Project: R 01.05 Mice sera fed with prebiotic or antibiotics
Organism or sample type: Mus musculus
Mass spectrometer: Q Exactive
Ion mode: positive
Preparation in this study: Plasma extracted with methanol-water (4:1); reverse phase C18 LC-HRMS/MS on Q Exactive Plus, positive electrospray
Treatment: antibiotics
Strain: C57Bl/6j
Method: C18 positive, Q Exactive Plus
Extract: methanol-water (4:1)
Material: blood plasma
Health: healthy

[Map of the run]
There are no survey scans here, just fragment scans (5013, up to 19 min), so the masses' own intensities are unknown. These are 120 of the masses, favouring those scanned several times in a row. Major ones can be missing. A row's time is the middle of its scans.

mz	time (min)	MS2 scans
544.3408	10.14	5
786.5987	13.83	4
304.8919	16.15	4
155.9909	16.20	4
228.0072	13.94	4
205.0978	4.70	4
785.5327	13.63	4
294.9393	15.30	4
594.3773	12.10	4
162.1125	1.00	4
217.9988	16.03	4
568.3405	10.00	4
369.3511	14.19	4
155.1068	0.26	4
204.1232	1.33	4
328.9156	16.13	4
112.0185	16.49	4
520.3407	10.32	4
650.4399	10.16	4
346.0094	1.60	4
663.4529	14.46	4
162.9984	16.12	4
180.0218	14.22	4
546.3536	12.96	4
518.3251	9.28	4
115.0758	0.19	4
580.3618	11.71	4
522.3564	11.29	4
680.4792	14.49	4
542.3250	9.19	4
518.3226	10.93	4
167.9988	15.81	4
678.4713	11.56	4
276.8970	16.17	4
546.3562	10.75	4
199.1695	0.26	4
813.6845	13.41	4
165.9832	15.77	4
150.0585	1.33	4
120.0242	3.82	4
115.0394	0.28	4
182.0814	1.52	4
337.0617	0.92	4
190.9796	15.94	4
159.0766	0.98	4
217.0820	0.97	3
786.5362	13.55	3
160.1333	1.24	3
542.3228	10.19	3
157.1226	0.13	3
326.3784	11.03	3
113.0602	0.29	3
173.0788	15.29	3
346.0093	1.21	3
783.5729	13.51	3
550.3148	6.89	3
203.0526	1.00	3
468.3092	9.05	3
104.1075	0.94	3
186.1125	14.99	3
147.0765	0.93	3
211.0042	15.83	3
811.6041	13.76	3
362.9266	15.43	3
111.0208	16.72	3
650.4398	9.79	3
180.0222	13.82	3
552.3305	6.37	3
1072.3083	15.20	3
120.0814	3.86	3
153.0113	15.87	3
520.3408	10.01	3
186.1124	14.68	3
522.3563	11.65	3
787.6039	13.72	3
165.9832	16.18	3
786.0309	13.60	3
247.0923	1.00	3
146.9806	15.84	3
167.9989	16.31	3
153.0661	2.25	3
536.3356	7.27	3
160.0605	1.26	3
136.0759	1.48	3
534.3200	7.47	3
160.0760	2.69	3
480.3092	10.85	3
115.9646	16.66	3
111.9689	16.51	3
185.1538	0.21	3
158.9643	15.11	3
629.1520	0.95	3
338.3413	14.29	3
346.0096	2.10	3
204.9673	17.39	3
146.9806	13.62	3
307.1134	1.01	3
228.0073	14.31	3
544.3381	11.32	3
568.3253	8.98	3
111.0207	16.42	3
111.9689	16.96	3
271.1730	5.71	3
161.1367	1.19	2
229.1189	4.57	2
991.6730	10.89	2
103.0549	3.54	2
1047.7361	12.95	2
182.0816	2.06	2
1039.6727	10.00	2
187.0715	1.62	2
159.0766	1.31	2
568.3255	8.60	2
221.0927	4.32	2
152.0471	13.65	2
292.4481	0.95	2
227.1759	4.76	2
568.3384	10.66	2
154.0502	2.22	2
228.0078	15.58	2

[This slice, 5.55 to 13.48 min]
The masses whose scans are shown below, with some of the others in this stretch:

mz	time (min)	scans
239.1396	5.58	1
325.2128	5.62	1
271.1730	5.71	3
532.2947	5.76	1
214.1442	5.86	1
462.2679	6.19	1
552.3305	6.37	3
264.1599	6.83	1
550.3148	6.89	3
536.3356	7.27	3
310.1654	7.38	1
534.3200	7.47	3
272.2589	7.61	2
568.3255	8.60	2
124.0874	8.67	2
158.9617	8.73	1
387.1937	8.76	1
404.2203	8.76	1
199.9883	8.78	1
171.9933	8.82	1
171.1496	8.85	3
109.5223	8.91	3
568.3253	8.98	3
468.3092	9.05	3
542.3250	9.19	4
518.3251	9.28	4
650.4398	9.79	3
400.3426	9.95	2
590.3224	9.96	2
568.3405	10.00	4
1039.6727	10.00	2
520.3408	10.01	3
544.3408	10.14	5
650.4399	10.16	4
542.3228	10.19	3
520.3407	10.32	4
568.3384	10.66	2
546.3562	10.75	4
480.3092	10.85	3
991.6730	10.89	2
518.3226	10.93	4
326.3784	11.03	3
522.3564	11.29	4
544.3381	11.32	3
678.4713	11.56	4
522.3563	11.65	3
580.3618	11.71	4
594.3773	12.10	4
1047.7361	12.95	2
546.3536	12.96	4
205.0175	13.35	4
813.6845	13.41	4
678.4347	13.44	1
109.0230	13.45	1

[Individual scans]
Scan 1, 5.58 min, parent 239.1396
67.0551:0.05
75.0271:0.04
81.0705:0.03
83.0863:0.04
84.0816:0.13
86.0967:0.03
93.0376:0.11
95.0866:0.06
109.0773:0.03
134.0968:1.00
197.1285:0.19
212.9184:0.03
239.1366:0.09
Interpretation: C12H19N2O3+; most likely C12H18N2O3 as [M+H]+. No structure assigned. Likely class: Carboxylic acids and derivatives.
Fragment ions: 67.0551 C5H7+ (C7H12N2O3 lost) | 83.0863 C6H11+ (C6H8N2O3 lost) | 84.0816 C5H10N+ (C7H9NO3 lost) | 95.0866 C7H11+ (C5H8N2O3 lost) | 134.0968 C9H12N+ (C3H7NO3 lost)
Candidates for C12H18N2O3 [M+H]+, with the chance of each: CC(=O)NC(CCCCn1cccc1)C(=O)O (in silico) (0.20) | none of these (0.80)

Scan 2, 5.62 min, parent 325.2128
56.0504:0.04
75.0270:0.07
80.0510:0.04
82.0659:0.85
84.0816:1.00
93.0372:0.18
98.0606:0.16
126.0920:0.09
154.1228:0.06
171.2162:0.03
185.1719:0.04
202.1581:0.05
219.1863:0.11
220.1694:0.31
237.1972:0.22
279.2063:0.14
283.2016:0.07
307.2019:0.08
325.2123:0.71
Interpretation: Ion formula C17H29N2O4+; adduct and structure open. Likely class: Carboxylic acids and derivatives.
Fragment ions: 56.0504 C3H6N+ | 82.0659 C5H8N+ | 84.0816 C5H10N+ | 98.0606 C5H8NO+ | 126.0920 C7H12NO+ (C10H17NO3 lost) | 154.1228 C9H16NO+ (C8H13NO3 lost) | 219.1863 C14H23N2+ (C3H6O4 lost) | 237.1972 C14H25N2O+ (C3H4O3 lost) | 325.2123 C17H29N2O4+ precursor

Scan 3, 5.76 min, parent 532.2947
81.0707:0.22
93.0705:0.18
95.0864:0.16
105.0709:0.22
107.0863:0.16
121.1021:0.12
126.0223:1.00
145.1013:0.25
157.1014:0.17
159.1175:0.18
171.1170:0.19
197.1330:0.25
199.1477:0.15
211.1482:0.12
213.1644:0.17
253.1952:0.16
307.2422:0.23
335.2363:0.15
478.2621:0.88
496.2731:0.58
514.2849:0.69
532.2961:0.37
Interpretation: C26H46NO8S+; most likely C26H45NO8S as [M+H]+. No structure assigned. Likely class: Steroids and steroid derivatives.
Fragment ions: 81.0707 C6H9+ | 93.0705 C7H9+ | 95.0864 C7H11+ | 105.0709 C8H9+ | 107.0863 C8H11+ | 121.1021 C9H13+ | 126.0223 C2H8NO3S+ | 145.1013 C11H13+ | 157.1014 C12H13+ | 159.1175 C12H15+ | 171.1170 C13H15+ | 197.1330 C15H17+ | 213.1644 C16H21+ | 514.2849 C26H44NO7S+ (H2O lost) | 532.2961 C26H46NO8S+ precursor
Candidates for C26H45NO8S [M+H]+, with the chance of each: CC(CC(O)C(=O)NCCS(=O)(=O)O)C1CCC2C3C(O)CC4CC(O)CCC4(C)C3CC(O)C12C (0.23) | CC(CC(O)C(=O)NCCS(=O)(=O)O)C1CC(O)C2C3C(O)CC4CC(O)CCC4(C)C3CCC12C (0.07) | none of these (0.70)

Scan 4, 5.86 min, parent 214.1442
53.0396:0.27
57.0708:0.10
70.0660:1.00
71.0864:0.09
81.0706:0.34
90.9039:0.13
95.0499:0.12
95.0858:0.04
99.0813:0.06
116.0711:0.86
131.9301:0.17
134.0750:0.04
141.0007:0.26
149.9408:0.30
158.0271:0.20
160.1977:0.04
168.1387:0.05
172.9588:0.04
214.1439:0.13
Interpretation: C11H20NO3+; most likely C11H19NO3 as [M+H]+. No structure assigned. Likely class: Carboxylic acids and derivatives.
Fragment ions: 53.0396 C4H5+ (C7H15NO3 lost) | 57.0708 C4H9+ (C7H11NO3 lost) | 70.0660 C4H8N+ (C7H12O3 lost) | 71.0864 C5H11+ (C6H9NO3 lost) | 81.0706 C6H9+ (C5H11NO3 lost) | 95.0499 C6H7O+ (C5H13NO2 lost) | 99.0813 C6H11O+ (C5H9NO2 lost) | 116.0711 C5H10NO2+ (C6H10O lost) | 168.1387 C10H18NO+ (CH2O2 lost) | 214.1439 C11H20NO3+ precursor

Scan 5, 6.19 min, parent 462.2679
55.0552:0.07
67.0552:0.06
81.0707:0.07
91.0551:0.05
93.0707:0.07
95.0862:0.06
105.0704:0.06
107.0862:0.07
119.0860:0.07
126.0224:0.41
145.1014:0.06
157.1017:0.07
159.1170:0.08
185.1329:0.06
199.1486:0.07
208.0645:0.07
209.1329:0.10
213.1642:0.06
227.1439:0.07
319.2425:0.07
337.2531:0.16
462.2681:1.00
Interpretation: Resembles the [M+H-2H2O]+ spectrum of (((7a,12b)-7,12-dihydroxy-24-oxocholan-24-yl)amino)ethanesulfonic acid (CC(CCC(=O)NCCS(=O)(=O)O)C1CCC2C3C(O)CC4CCCCC4(C)C3CC(O)C12C, m/z 464.2829); the precursor differs by -H2. Ion formula C26H40NO4S+.
Fragment ions: 55.0552 C4H7+ | 67.0552 C5H7+ | 81.0707 C6H9+ | 91.0551 C7H7+ | 93.0707 C7H9+ | 95.0862 C7H11+ | 105.0704 C8H9+ | 107.0862 C8H11+ | 119.0860 C9H11+ | 126.0224 C2H8NO3S+ | 145.1014 C11H13+ | 157.1017 C12H13+ | 159.1170 C12H15+ | 185.1329 C14H17+ | 199.1486 C15H19+ | 208.0645 C7H14NO4S+ | 209.1329 C16H17+ | 213.1642 C16H21+ | 227.1439 C16H19O+ | 319.2425 C24H31+ | 337.2531 C24H33O+ (C2H7NO3S lost) | 462.2681 C26H40NO4S+ precursor

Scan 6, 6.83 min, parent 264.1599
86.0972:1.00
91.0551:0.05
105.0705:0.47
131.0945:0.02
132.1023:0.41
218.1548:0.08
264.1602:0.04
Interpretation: C15H22NO3+; most likely C15H21NO3 as [M+H]+. No structure assigned.
Fragment ions: 86.0972 C5H12N+ (C10H10O3 lost) | 91.0551 C7H7+ (C8H15NO3 lost) | 105.0705 C8H9+ (C7H13NO3 lost) | 132.1023 C6H14NO2+ (C9H8O lost) | 218.1548 C14H20NO+ (CH2O2 lost) | 264.1602 C15H22NO3+ precursor

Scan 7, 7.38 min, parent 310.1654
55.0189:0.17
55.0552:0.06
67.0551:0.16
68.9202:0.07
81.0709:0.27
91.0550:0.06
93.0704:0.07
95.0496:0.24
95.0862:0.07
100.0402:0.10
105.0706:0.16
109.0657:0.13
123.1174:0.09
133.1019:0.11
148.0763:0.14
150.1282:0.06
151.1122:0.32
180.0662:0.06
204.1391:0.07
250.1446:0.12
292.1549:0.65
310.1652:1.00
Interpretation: Ion formula C16H24NO5+; adduct and structure open.
Fragment ions: 55.0189 C3H3O+ | 55.0552 C4H7+ | 67.0551 C5H7+ | 81.0709 C6H9+ | 91.0550 C7H7+ | 93.0704 C7H9+ | 95.0496 C6H7O+ | 95.0862 C7H11+ | 100.0402 C4H6NO2+ | 105.0706 C8H9+ | 109.0657 C7H9O+ | 123.1174 C9H15+ (C7H9NO5 lost) | 133.1019 C10H13+ (C6H11NO5 lost) | 148.0763 C9H10NO+ (C7H14O4 lost) | 150.1282 C10H16N+ (C6H8O5 lost) | 151.1122 C10H15O+ (C6H9NO4 lost) | 180.0662 C9H10NO3+ (C7H14O2 lost) | 204.1391 C13H18NO+ (C3H6O4 lost) | 250.1446 C14H20NO3+ (C2H4O2 lost) | 292.1549 C16H22NO4+ (H2O lost) | 310.1652 C16H24NO5+ precursor

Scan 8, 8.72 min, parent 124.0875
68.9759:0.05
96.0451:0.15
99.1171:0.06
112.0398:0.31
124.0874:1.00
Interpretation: Tentative composition C6H10N3+. A better scan would help confirm this.

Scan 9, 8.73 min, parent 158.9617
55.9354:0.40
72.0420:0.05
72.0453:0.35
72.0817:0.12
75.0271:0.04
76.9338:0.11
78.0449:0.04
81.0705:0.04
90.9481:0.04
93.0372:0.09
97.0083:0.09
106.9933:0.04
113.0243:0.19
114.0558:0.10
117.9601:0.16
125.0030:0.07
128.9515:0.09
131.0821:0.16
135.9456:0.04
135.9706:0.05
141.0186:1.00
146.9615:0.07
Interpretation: No confident match or formula.

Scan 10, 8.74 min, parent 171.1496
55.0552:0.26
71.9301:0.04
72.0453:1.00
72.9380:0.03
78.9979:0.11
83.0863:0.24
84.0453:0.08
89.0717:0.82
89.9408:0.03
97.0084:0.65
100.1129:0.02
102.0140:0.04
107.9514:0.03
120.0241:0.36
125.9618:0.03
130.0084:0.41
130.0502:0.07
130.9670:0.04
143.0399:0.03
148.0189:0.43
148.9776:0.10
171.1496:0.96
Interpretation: C9H19N2O+; most likely C9H18N2O as [M+H]+. No structure assigned.
Fragment ions: 55.0552 C4H7+ (C5H12N2O lost) | 72.0453 C3H6NO+ (C6H13N lost) | 83.0863 C6H11+ (C3H8N2O lost) | 84.0453 C4H6NO+ (C5H13N lost) | 89.0717 C3H9N2O+ (C6H10 lost) | 171.1496 C9H19N2O+ precursor
Candidates for C9H18N2O [M+H]+, with the chance of each: 3-Cyclohexyl-1,1-dimethylurea, CN(C)C(=O)NC1CCCCC1 (0.43) | none of these (0.57)

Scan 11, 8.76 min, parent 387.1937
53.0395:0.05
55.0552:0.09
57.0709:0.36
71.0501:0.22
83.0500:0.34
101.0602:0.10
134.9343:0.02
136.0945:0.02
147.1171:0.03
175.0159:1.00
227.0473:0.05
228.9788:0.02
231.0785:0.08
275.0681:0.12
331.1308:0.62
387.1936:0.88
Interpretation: Tentative composition C21H27N2O5+.
Fragment ions: 53.0395 C4H5+ | 55.0552 C4H7+ | 57.0709 C4H9+ | 71.0501 C4H7O+ | 83.0500 C5H7O+ | 101.0602 C5H9O2+ | 227.0473 C12H7N2O3+ (C9H20O2 lost) | 231.0785 C12H11N2O3+ (C9H16O2 lost) | 275.0681 C13H11N2O5+ (C8H16 lost) | 331.1308 C17H19N2O5+ (C4H8 lost) | 387.1936 C21H27N2O5+ precursor

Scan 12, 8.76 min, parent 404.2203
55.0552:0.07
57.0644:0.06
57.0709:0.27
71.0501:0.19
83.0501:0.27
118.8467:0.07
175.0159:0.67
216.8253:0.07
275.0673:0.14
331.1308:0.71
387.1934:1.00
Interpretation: Likely metal adduct ion.

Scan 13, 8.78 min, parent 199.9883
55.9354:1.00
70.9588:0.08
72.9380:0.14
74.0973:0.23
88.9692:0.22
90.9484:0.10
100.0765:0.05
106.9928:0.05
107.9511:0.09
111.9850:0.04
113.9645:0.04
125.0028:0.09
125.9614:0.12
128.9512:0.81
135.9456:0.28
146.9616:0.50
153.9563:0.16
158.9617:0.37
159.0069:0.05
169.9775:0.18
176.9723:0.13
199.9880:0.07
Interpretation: Likely inorganic or metal-containing ion.

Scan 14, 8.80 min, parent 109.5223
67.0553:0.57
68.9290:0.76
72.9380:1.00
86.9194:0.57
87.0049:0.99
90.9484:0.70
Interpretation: Likely inorganic or metal-containing ion. A better scan would help confirm this.

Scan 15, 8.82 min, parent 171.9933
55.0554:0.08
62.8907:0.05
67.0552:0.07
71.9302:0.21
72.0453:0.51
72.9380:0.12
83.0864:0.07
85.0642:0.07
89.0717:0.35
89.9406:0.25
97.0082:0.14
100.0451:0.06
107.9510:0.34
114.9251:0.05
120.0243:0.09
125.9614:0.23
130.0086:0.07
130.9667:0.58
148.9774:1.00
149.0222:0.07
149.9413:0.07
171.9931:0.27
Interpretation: Likely inorganic or metal-containing ion.

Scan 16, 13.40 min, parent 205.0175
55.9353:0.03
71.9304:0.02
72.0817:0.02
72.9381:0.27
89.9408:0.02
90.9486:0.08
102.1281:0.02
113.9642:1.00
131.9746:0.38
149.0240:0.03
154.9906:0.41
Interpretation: Likely inorganic or metal-containing ion.

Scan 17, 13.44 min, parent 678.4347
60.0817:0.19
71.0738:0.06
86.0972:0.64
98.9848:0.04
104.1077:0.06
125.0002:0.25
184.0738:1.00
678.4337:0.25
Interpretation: Ranked ion formulas (unconfirmed): C34H65NO10P+ 0.60; C39H61NNaO7+ 0.17; C36H65KNO8+ 0.09. Top candidate: [M+H]+ of C34H64NO10P. Under C34H65NO10P+: assigned product ions: 184.0738 C5H15NO4P+, 125.0002 C2H6O4P+, 104.1077 C5H14NO+, 86.0972 C5H12N+, 60.0817 C3H10N+.

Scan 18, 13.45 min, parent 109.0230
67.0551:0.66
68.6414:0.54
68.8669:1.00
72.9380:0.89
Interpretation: Likely inorganic or metal-containing ion. A better scan would help confirm this.

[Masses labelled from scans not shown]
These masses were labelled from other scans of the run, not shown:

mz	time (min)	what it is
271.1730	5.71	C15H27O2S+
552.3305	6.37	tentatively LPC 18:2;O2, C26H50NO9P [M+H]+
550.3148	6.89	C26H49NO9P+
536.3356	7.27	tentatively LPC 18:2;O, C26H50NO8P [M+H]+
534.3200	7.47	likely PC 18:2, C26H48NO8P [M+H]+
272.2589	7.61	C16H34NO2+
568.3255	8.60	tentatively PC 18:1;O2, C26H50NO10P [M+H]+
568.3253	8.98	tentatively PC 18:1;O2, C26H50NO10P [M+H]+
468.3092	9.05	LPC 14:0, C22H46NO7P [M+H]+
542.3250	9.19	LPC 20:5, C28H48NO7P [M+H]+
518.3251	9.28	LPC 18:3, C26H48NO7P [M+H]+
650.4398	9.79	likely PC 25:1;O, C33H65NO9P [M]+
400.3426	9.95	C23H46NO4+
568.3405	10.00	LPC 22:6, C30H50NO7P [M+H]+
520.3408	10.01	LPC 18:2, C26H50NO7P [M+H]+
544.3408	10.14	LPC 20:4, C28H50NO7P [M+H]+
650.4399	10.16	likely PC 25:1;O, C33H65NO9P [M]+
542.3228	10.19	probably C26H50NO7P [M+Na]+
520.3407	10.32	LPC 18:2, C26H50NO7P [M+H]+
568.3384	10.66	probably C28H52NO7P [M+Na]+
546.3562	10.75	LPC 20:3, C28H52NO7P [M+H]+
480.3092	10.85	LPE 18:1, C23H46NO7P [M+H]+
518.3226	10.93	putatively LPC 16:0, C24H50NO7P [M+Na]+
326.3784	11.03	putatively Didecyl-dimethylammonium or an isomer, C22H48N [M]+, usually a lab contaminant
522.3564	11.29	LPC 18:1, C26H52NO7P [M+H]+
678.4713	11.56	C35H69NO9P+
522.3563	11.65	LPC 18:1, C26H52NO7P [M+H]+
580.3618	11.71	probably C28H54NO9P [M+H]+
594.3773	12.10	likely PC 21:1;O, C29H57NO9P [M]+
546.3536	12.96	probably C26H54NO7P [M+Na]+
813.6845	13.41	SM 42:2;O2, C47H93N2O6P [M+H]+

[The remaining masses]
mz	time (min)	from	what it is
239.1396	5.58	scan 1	probably C12H18N2O3 [M+H]+
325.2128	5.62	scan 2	C17H29N2O4+
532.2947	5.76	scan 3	probably C26H45NO8S [M+H]+
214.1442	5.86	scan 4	probably C11H19NO3 [M+H]+
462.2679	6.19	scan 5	C26H40NO4S+
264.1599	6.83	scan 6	probably C15H21NO3 [M+H]+
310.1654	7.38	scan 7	C16H24NO5+
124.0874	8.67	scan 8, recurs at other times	tentatively C6H10N3+ (perhaps background, or a peak's tail)
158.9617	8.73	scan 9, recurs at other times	unknown (perhaps background, or a peak's tail)
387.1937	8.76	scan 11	tentatively C21H27N2O5+
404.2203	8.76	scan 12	probably a metal adduct ion
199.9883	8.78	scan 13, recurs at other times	probably an inorganic or metal-containing ion (perhaps background, or a peak's tail)
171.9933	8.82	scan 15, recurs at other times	probably an inorganic or metal-containing ion (perhaps background, or a peak's tail)
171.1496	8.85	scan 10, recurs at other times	probably C9H18N2O [M+H]+ (perhaps background, or a peak's tail)
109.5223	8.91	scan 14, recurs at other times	probably an inorganic or metal-containing ion (perhaps background, or a peak's tail)
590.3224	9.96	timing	probably [M+Na]+ of the molecule that gives 568.3405 (LPC 22:6)
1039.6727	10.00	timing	probably [2M+H]+ of the molecule that gives 520.3408 (LPC 18:2)
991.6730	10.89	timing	probably [2M+H]+ of the molecule that gives 518.3226 (putatively LPC 16:0)
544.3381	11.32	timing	probably [M+Na]+ of the molecule that gives 522.3564 (LPC 18:1)
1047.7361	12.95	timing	probably [2M+H]+ of the molecule that gives 546.3536 (C26H54NO7P)
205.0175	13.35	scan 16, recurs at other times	probably an inorganic or metal-containing ion (perhaps background, or a peak's tail)
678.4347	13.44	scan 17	unknown
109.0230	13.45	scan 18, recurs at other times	probably an inorganic or metal-containing ion (perhaps background, or a peak's tail)

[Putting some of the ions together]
- At 10.00 min, 2 masses probably come from one molecule, LPC 22:6 (C30H50NO7P): 568.3405 [M+H]+ and 590.3224 [M+Na]+.
- At 10.01 min, 2 masses probably come from one molecule, LPC 18:2 (C26H50NO7P): 520.3408 [M+H]+ and 1039.6727 [2M+H]+.
- At 10.93 min, 2 masses probably come from one molecule, putatively LPC 16:0 (C24H50NO7P): 518.3226 [M+Na]+ and 991.6730 [2M+H]+.
- At 11.29 min, 2 masses probably come from one molecule, LPC 18:1 (C26H52NO7P): 522.3564 [M+H]+ and 544.3381 [M+Na]+.
- At 12.96 min, 2 masses probably come from one molecule, C26H54NO7P: 546.3536 [M+Na]+ and 1047.7361 [2M+H]+.